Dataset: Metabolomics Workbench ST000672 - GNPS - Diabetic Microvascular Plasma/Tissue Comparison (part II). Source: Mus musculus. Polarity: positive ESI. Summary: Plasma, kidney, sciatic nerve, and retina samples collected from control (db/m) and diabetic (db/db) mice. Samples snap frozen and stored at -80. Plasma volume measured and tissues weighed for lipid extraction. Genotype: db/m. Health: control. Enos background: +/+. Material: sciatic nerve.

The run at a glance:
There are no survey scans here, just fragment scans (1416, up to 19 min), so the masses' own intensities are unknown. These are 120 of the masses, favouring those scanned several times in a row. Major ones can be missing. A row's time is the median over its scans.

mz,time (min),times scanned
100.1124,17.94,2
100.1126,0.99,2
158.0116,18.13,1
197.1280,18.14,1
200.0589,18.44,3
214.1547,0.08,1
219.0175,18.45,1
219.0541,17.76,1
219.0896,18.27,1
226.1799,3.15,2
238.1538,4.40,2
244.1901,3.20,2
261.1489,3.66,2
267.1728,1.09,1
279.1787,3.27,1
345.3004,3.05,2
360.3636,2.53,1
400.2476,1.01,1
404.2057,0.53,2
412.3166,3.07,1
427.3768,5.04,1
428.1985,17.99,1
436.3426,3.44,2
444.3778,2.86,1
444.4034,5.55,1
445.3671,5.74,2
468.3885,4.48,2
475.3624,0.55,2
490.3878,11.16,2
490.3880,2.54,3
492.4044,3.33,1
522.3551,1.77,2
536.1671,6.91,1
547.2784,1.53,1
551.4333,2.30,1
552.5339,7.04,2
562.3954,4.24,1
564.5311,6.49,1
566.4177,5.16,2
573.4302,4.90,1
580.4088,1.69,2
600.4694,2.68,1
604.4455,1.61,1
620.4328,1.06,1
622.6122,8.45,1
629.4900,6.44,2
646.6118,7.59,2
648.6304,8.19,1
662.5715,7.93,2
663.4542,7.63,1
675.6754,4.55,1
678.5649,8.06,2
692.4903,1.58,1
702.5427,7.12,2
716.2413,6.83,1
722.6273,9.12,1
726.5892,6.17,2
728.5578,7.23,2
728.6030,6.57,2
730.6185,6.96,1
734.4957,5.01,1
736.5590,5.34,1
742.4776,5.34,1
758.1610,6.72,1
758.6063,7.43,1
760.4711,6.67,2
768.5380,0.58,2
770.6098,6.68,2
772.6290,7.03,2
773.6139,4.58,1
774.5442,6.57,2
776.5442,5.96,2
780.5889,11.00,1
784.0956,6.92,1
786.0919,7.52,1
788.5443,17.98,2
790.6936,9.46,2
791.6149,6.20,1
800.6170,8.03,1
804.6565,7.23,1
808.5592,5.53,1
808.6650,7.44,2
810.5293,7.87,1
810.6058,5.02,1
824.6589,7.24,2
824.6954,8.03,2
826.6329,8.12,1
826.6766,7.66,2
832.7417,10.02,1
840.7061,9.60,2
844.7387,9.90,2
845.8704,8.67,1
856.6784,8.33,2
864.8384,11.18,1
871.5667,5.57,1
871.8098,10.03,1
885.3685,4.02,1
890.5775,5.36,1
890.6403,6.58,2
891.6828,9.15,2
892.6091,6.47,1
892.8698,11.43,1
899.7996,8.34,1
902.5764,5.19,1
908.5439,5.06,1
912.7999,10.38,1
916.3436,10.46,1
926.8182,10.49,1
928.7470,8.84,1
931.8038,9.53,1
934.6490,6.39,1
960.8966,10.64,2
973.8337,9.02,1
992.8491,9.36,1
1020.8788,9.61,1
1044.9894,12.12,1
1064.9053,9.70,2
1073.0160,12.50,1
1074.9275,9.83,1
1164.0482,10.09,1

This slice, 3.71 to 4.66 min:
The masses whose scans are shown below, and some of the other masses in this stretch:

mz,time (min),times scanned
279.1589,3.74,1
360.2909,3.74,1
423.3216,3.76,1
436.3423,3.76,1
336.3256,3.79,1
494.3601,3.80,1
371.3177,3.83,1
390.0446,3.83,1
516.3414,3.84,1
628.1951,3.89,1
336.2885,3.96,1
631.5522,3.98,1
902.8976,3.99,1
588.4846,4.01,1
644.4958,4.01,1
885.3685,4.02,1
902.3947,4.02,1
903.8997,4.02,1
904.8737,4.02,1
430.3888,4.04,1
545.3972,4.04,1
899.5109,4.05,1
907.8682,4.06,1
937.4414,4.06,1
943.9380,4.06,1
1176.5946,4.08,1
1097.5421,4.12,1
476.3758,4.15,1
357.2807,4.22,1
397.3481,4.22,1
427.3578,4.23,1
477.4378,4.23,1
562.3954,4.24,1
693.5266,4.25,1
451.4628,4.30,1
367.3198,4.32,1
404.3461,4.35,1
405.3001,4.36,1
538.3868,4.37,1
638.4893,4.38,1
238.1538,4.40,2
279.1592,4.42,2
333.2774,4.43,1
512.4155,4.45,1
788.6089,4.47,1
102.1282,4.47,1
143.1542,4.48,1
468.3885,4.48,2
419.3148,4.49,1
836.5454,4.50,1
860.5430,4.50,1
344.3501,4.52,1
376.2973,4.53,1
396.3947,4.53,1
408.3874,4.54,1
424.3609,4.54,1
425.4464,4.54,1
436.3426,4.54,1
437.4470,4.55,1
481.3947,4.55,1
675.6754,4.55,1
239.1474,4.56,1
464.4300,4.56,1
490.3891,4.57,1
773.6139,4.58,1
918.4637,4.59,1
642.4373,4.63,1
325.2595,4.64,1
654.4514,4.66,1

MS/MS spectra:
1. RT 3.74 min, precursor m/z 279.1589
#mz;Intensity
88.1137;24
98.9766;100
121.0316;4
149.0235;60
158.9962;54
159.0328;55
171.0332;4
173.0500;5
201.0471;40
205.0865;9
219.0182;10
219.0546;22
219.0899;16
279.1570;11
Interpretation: Reads as calcium adduct ion (CaC10H27N2O4+). Confidence 0.73.

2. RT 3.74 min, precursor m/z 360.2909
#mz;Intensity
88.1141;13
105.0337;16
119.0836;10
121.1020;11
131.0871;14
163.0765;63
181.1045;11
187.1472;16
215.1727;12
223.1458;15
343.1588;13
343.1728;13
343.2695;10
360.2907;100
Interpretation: Tentative composition C23H38NO2+. A better scan would help confirm this.

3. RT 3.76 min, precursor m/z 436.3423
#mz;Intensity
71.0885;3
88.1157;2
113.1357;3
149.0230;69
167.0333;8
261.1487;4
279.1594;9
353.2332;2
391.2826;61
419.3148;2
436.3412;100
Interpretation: Tentative composition C26H46NO4+. The call may need more than this one scan. Confidence 0.62.
Peak assignments:
- 149.0230: C8H5O3+
- 279.1594: C16H23O4+
- 436.3412: precursor

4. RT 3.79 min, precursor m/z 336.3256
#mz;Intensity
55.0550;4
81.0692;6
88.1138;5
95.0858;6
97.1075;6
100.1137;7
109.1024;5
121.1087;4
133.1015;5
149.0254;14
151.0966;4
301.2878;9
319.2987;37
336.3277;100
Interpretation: Tentative composition C22H42NO+. Confidence 0.56.
Peak assignments:
- 55.0550: C4H7+
- 81.0692: C6H9+
- 95.0858: C7H11+
- 109.1024: C8H13+
- 133.1015: C10H13+
- 319.2987: C22H39O+ loss of NH3
- 336.3277: precursor

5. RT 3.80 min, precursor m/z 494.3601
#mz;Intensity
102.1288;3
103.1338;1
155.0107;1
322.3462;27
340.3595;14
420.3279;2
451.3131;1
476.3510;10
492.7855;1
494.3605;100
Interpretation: [M+H]+ of LPE O-20:1, C25H52NO6P. Confidence 0.91.
Peak assignments:
- 102.1288: C6H16N+
- 155.0107: C3H8O5P+
- 322.3462: C22H44N+
- 340.3595: C22H46NO+
- 420.3279: C22H47NO4P+ loss of C3H6O2
- 476.3510: C25H51NO5P+ loss of H2O
- 494.3605: precursor

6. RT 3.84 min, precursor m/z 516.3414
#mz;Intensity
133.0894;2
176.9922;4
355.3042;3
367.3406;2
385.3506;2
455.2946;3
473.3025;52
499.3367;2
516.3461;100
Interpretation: Appears at about the same time as scan 5, and together they fit one molecule, C25H52NO6P, as [M+H]+ there and [M+Na]+ here. Likely the lipid LPE O-20:1 (C25H52NO6P, [M+Na]+). Confidence 0.71.
Peak assignments:
- 176.9922: C3H7NaO5P+
- 473.3025: C23H47NaO6P+ loss of C2H5N
- 516.3461: precursor

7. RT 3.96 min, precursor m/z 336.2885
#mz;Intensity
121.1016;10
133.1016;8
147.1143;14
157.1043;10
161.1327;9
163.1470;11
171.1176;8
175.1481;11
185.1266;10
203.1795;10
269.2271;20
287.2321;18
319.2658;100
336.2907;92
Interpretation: Likely the lipid FA 20:4 methyl ester (C21H34O2, [M+NH4]+). Confidence 0.79.
Peak assignments:
- 121.1016: C9H13+
- 133.1016: C10H13+
- 161.1327: C12H17+
- 171.1176: C13H15+
- 175.1481: C13H19+
- 203.1795: C15H23+
- 269.2271: C20H29+
- 319.2658: C21H35O2+ loss of NH3
- 336.2907: precursor

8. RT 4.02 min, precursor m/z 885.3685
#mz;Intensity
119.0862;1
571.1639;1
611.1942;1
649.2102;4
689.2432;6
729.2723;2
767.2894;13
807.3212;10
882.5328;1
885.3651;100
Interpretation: Neutral losses: C6H6 to 807.3212. By mass alone: 119.0862 C9H11+.

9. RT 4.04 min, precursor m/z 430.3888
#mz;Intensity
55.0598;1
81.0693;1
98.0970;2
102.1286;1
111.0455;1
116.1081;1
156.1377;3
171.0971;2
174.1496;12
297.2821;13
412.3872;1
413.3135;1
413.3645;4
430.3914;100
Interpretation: Composition C25H52NO4+; not identified further. Confidence 0.93. Likely class: Fatty Acyls. A better scan would help confirm this.
Peak assignments:
- 81.0693: C6H9+
- 98.0970: C6H12N+
- 102.1286: C6H16N+
- 111.0455: C6H7O2+
- 116.1081: C6H14NO+
- 174.1496: C9H20NO2+
- 413.3645: C25H49O4+ loss of NH3
- 430.3914: precursor

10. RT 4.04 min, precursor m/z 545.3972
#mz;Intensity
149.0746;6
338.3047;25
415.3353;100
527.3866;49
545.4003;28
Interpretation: C29H57N2O5S+; most likely C29H56N2O5S as [M+H]+. No structure assigned. Confidence 0.94.
Peak assignments:
- 149.0746: C5H13N2OS+
- 338.3047: C21H40NO2+
- 527.3866: C29H55N2O4S+ loss of H2O
- 545.4003: precursor
Structure candidates for C29H56N2O5S [M+H]+, most likely first:
- 0.17 CCCCCCCCCCCCCCCCCC(=O)SCCNC(=O)CCNC(=O)C(O)C(C)(C)CO (in silico)
- 0.83 something else

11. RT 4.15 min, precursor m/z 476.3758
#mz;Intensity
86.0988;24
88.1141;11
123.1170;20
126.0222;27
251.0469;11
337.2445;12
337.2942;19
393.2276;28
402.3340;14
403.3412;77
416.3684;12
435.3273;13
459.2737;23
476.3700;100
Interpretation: By mass alone: 123.1170 C9H15+.

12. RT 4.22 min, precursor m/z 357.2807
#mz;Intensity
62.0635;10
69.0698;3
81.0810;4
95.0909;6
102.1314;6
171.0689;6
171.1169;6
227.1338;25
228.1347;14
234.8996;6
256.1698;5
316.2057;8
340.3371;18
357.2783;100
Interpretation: By mass alone: 171.1169 C13H15+, 69.0698 C5H9+.

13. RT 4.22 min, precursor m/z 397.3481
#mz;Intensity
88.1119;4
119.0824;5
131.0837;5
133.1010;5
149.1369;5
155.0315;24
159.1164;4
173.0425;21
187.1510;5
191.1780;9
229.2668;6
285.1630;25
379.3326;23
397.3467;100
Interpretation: By mass alone: 133.1010 C10H13+, 88.1119 C5H14N+.

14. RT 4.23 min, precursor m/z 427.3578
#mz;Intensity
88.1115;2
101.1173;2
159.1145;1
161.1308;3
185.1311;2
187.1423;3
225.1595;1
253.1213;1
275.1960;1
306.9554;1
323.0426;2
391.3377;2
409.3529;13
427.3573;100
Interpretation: Tentative composition C29H47O2+.

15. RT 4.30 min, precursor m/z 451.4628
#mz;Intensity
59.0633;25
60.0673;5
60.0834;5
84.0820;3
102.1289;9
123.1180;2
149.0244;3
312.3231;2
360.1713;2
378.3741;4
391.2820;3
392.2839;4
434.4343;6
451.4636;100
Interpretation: C29H59N2O+; most likely C29H58N2O as [M+H]+. No structure assigned.

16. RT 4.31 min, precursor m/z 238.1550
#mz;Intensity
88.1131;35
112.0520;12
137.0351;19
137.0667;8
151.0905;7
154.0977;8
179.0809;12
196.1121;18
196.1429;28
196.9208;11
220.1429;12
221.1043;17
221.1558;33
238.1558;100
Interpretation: Neutral losses: C3H9N to 179.0809. By mass alone: 154.0977 C7H12N3O+, 88.1131 C5H14N+.

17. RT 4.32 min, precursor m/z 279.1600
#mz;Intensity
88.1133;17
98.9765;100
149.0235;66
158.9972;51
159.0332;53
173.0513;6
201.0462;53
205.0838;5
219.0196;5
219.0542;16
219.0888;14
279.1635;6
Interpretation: Reads as calcium adduct ion (CaC10H27N2O4+). Confidence 0.73.

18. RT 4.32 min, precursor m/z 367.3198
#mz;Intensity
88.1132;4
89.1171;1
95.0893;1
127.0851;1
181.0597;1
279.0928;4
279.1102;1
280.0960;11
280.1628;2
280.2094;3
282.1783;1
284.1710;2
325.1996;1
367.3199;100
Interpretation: By mass alone: 88.1132 C5H14N+.

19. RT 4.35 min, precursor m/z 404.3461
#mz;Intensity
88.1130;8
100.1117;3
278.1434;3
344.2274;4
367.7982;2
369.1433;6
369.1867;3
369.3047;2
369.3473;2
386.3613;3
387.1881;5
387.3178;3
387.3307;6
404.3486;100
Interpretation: By mass alone: 100.1117 C6H14N+, 88.1130 C5H14N+.

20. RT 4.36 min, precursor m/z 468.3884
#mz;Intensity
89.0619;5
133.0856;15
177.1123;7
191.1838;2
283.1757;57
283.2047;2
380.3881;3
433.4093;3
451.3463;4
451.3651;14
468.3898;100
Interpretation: [M+NH4]+ of C24H50O7; a weak lead is Hexaethylene glycol monododecyl ether, CCCCCCCCCCCCOCCOCCOCCOCCOCCOCCO or something close to it. Confidence 0.51. Likely class: Organooxygen compounds.
Peak assignments:
- 283.1757: C12H27O7+
- 451.3651: C24H51O7+ loss of NH3
- 468.3898: precursor
Structure candidates for C24H50O7 [M+NH4]+, most likely first:
- 0.27 Hexaethylene glycol monododecyl ether, CCCCCCCCCCCCOCCOCCOCCOCCOCCOCCO
- 0.04 CCCCCCCCCCC(C)OCCOCCOCCOCCOCCOCCO (in silico)
- 0.03 CCCCCCCC(CCCC)OCCOCCOCCOCCOCCOCCO
- 0.66 something else

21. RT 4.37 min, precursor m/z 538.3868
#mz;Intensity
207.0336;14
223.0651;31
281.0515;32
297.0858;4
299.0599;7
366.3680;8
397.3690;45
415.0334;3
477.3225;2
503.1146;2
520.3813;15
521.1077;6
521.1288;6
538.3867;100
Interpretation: [M+H]+ of LPE 22:0, C27H56NO7P (rule-based lipid annotation).
Peak assignments:
- 397.3690: C25H49O3+
- 520.3813: C27H55NO6P+ loss of H2O
- 538.3867: precursor

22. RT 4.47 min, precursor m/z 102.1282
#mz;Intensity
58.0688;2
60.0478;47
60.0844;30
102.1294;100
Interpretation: Tentative composition C6H16N+.

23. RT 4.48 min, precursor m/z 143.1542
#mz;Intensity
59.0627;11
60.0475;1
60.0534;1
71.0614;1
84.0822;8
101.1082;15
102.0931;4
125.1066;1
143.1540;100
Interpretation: C8H19N2+; most likely C8H18N2 as [M+H]+. No structure assigned. Confidence 0.87.
Peak assignments:
- 84.0822: C5H10N+ loss of C3H9N
- 101.1082: C5H13N2+ loss of C3H6
- 143.1540: precursor
Structure candidates for C8H18N2 [M+H]+, most likely first:
- 0.06 N,N'-di(propan-2-yl)ethene-1,2-diamine, CC(C)NC=CNC(C)C
- 0.06 N,N'-di(propan-2-yl)ethanimidamide, CC(=NC(C)C)NC(C)C
- 0.88 something else

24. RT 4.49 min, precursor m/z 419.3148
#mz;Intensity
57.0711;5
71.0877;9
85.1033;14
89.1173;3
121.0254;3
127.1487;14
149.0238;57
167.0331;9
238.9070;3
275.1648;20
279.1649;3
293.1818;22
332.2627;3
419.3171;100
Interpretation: Tentative composition C26H43O4+. Another ion of the same compound would help confirm this. Confidence 0.90.
Peak assignments:
- 57.0711: C4H9+
- 127.1487: C9H19+
- 149.0238: C8H5O3+
- 275.1648: C17H23O3+
- 419.3171: precursor

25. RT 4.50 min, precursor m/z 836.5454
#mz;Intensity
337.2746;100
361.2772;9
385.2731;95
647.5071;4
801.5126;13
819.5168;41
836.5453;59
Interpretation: C46H79NO10P+; most likely C46H75O10P as [M+NH4]+. No structure assigned. Confidence 0.99. Likely class: Glycerophospholipids.
Peak assignments:
- 337.2746: C21H37O3+
- 801.5126: C46H74O9P+ loss of H2O + NH3
- 819.5168: C46H76O10P+ loss of NH3
- 836.5453: precursor

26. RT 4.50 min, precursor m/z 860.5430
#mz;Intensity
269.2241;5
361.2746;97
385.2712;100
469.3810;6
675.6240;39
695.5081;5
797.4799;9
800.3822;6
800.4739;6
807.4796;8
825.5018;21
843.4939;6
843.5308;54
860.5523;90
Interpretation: Tentative composition C48H79NO10P+.
Peak assignments:
- 361.2746: C23H37O3+
- 385.2712: C18H42O6P+
- 469.3810: C28H54O3P+
- 797.4799: C46H70O9P+
- 860.5523: precursor

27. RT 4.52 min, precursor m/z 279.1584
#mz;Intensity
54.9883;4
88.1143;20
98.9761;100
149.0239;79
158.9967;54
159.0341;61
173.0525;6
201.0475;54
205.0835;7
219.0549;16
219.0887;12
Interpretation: Tentative composition C16H23O4+. May be an in-source fragment. Some main peaks are unassigned, so the spectrum may be mixed.

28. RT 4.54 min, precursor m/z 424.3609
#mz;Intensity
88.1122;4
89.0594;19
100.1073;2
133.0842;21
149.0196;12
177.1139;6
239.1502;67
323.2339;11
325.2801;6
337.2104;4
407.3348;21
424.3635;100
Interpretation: Neutral losses: NH3 to 407.3348. By mass alone: 89.0594 C4H9O2+, 88.1122 C5H14N+.

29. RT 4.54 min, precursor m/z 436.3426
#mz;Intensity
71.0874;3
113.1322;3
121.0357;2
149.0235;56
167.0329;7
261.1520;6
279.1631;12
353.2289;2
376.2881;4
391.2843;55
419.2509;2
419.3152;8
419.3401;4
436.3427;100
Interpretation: C26H46NO4+; most likely C26H42O4 as [M+NH4]+. No structure assigned. Confidence 0.94.
Peak assignments:
- 113.1322: C8H17+
- 149.0235: C8H5O3+
- 376.2881: C23H38NO3+ loss of C3H8O
- 391.2843: C24H39O4+ loss of C2H7N
- 419.3152: C26H43O4+ loss of NH3
- 436.3427: precursor

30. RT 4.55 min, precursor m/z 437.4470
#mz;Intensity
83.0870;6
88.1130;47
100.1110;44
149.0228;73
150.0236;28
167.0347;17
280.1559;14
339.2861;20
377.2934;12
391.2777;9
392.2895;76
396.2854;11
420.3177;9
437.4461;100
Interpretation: Composition C28H57N2O+; not identified further. A better scan would help confirm this.

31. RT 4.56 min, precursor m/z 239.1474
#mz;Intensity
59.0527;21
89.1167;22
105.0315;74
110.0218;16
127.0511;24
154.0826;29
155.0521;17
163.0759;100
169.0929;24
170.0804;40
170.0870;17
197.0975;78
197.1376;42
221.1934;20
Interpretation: Neutral losses: C2H2O to 197.1376.

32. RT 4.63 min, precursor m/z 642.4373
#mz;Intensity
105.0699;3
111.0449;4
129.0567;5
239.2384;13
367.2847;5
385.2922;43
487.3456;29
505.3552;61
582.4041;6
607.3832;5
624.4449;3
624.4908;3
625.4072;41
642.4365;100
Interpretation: By mass alone: 111.0449 C6H7O2+, 105.0699 C8H9+.

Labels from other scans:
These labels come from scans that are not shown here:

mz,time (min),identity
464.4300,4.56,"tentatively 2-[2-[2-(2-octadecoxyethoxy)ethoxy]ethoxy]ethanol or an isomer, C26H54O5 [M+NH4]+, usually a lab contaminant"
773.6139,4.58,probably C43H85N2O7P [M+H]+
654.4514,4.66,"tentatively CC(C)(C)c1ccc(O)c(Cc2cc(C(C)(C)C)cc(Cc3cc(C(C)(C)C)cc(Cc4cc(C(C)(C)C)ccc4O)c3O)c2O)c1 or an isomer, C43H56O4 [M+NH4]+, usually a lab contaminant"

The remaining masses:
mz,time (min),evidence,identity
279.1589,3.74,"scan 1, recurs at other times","probably a calcium adduct ion (perhaps background, or a peak's tail)"
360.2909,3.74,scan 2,tentatively C23H38NO2+
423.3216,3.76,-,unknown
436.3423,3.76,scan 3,tentatively C26H46NO4+
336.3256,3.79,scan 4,tentatively C22H42NO+
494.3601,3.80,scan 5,"LPE O-20:1, C25H52NO6P [M+H]+"
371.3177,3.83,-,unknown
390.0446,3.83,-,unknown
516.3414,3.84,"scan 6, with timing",probably [M+Na]+ of the molecule that gives 494.3601 (LPE O-20:1)
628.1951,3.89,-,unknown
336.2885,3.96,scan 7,"likely FA 20:4 methyl ester, C21H34O2 [M+NH4]+"
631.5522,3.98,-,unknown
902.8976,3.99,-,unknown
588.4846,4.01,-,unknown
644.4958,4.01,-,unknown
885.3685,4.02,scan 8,unknown
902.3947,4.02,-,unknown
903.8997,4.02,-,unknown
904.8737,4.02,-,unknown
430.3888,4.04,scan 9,probably C25H52NO4+
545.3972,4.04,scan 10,probably C29H56N2O5S [M+H]+
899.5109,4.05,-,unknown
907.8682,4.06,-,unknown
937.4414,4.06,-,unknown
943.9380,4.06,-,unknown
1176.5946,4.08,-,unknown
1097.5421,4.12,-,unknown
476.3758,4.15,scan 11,unknown
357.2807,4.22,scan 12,unknown
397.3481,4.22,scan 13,unknown
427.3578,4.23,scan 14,tentatively C29H47O2+
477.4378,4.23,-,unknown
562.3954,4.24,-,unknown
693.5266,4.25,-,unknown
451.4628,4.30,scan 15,probably C29H58N2O [M+H]+
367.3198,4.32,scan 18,unknown
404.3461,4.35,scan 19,unknown
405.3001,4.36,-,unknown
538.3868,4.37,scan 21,"LPE 22:0, C27H56NO7P [M+H]+"
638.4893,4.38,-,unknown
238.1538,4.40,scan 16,unknown
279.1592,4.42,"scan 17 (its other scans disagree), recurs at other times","probably a calcium adduct ion (perhaps background, or a peak's tail)"
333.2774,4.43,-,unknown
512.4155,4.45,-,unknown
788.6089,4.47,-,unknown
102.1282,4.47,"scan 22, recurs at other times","tentatively C6H16N+ (perhaps background, or a peak's tail)"
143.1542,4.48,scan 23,probably C8H18N2 [M+H]+
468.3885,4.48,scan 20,"tentatively Hexaethylene glycol monododecyl ether or an isomer, C24H50O7 [M+NH4]+, usually a lab contaminant"
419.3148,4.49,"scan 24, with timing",probably [M+H]+ of the molecule that gives 436.3426 (C26H42O4)
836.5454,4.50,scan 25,probably C46H75O10P [M+NH4]+
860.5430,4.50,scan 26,tentatively C48H79NO10P+
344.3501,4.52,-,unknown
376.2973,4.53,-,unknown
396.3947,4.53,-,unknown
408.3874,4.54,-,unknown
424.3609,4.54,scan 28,unknown
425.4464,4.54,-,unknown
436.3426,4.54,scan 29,probably C26H42O4 [M+NH4]+
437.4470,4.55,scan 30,probably C28H57N2O+
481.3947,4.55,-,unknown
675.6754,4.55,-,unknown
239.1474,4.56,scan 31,unknown
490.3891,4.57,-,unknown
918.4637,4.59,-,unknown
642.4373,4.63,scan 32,unknown
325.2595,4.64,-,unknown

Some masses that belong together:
- At 3.80 min, 2 masses probably come from one molecule, LPE O-20:1 (C25H52NO6P): 494.3601 [M+H]+ and 516.3414 [M+Na]+.
- At 4.54 min, 2 masses probably come from one molecule, C26H42O4: 436.3426 [M+NH4]+ and 419.3148 [M+H]+.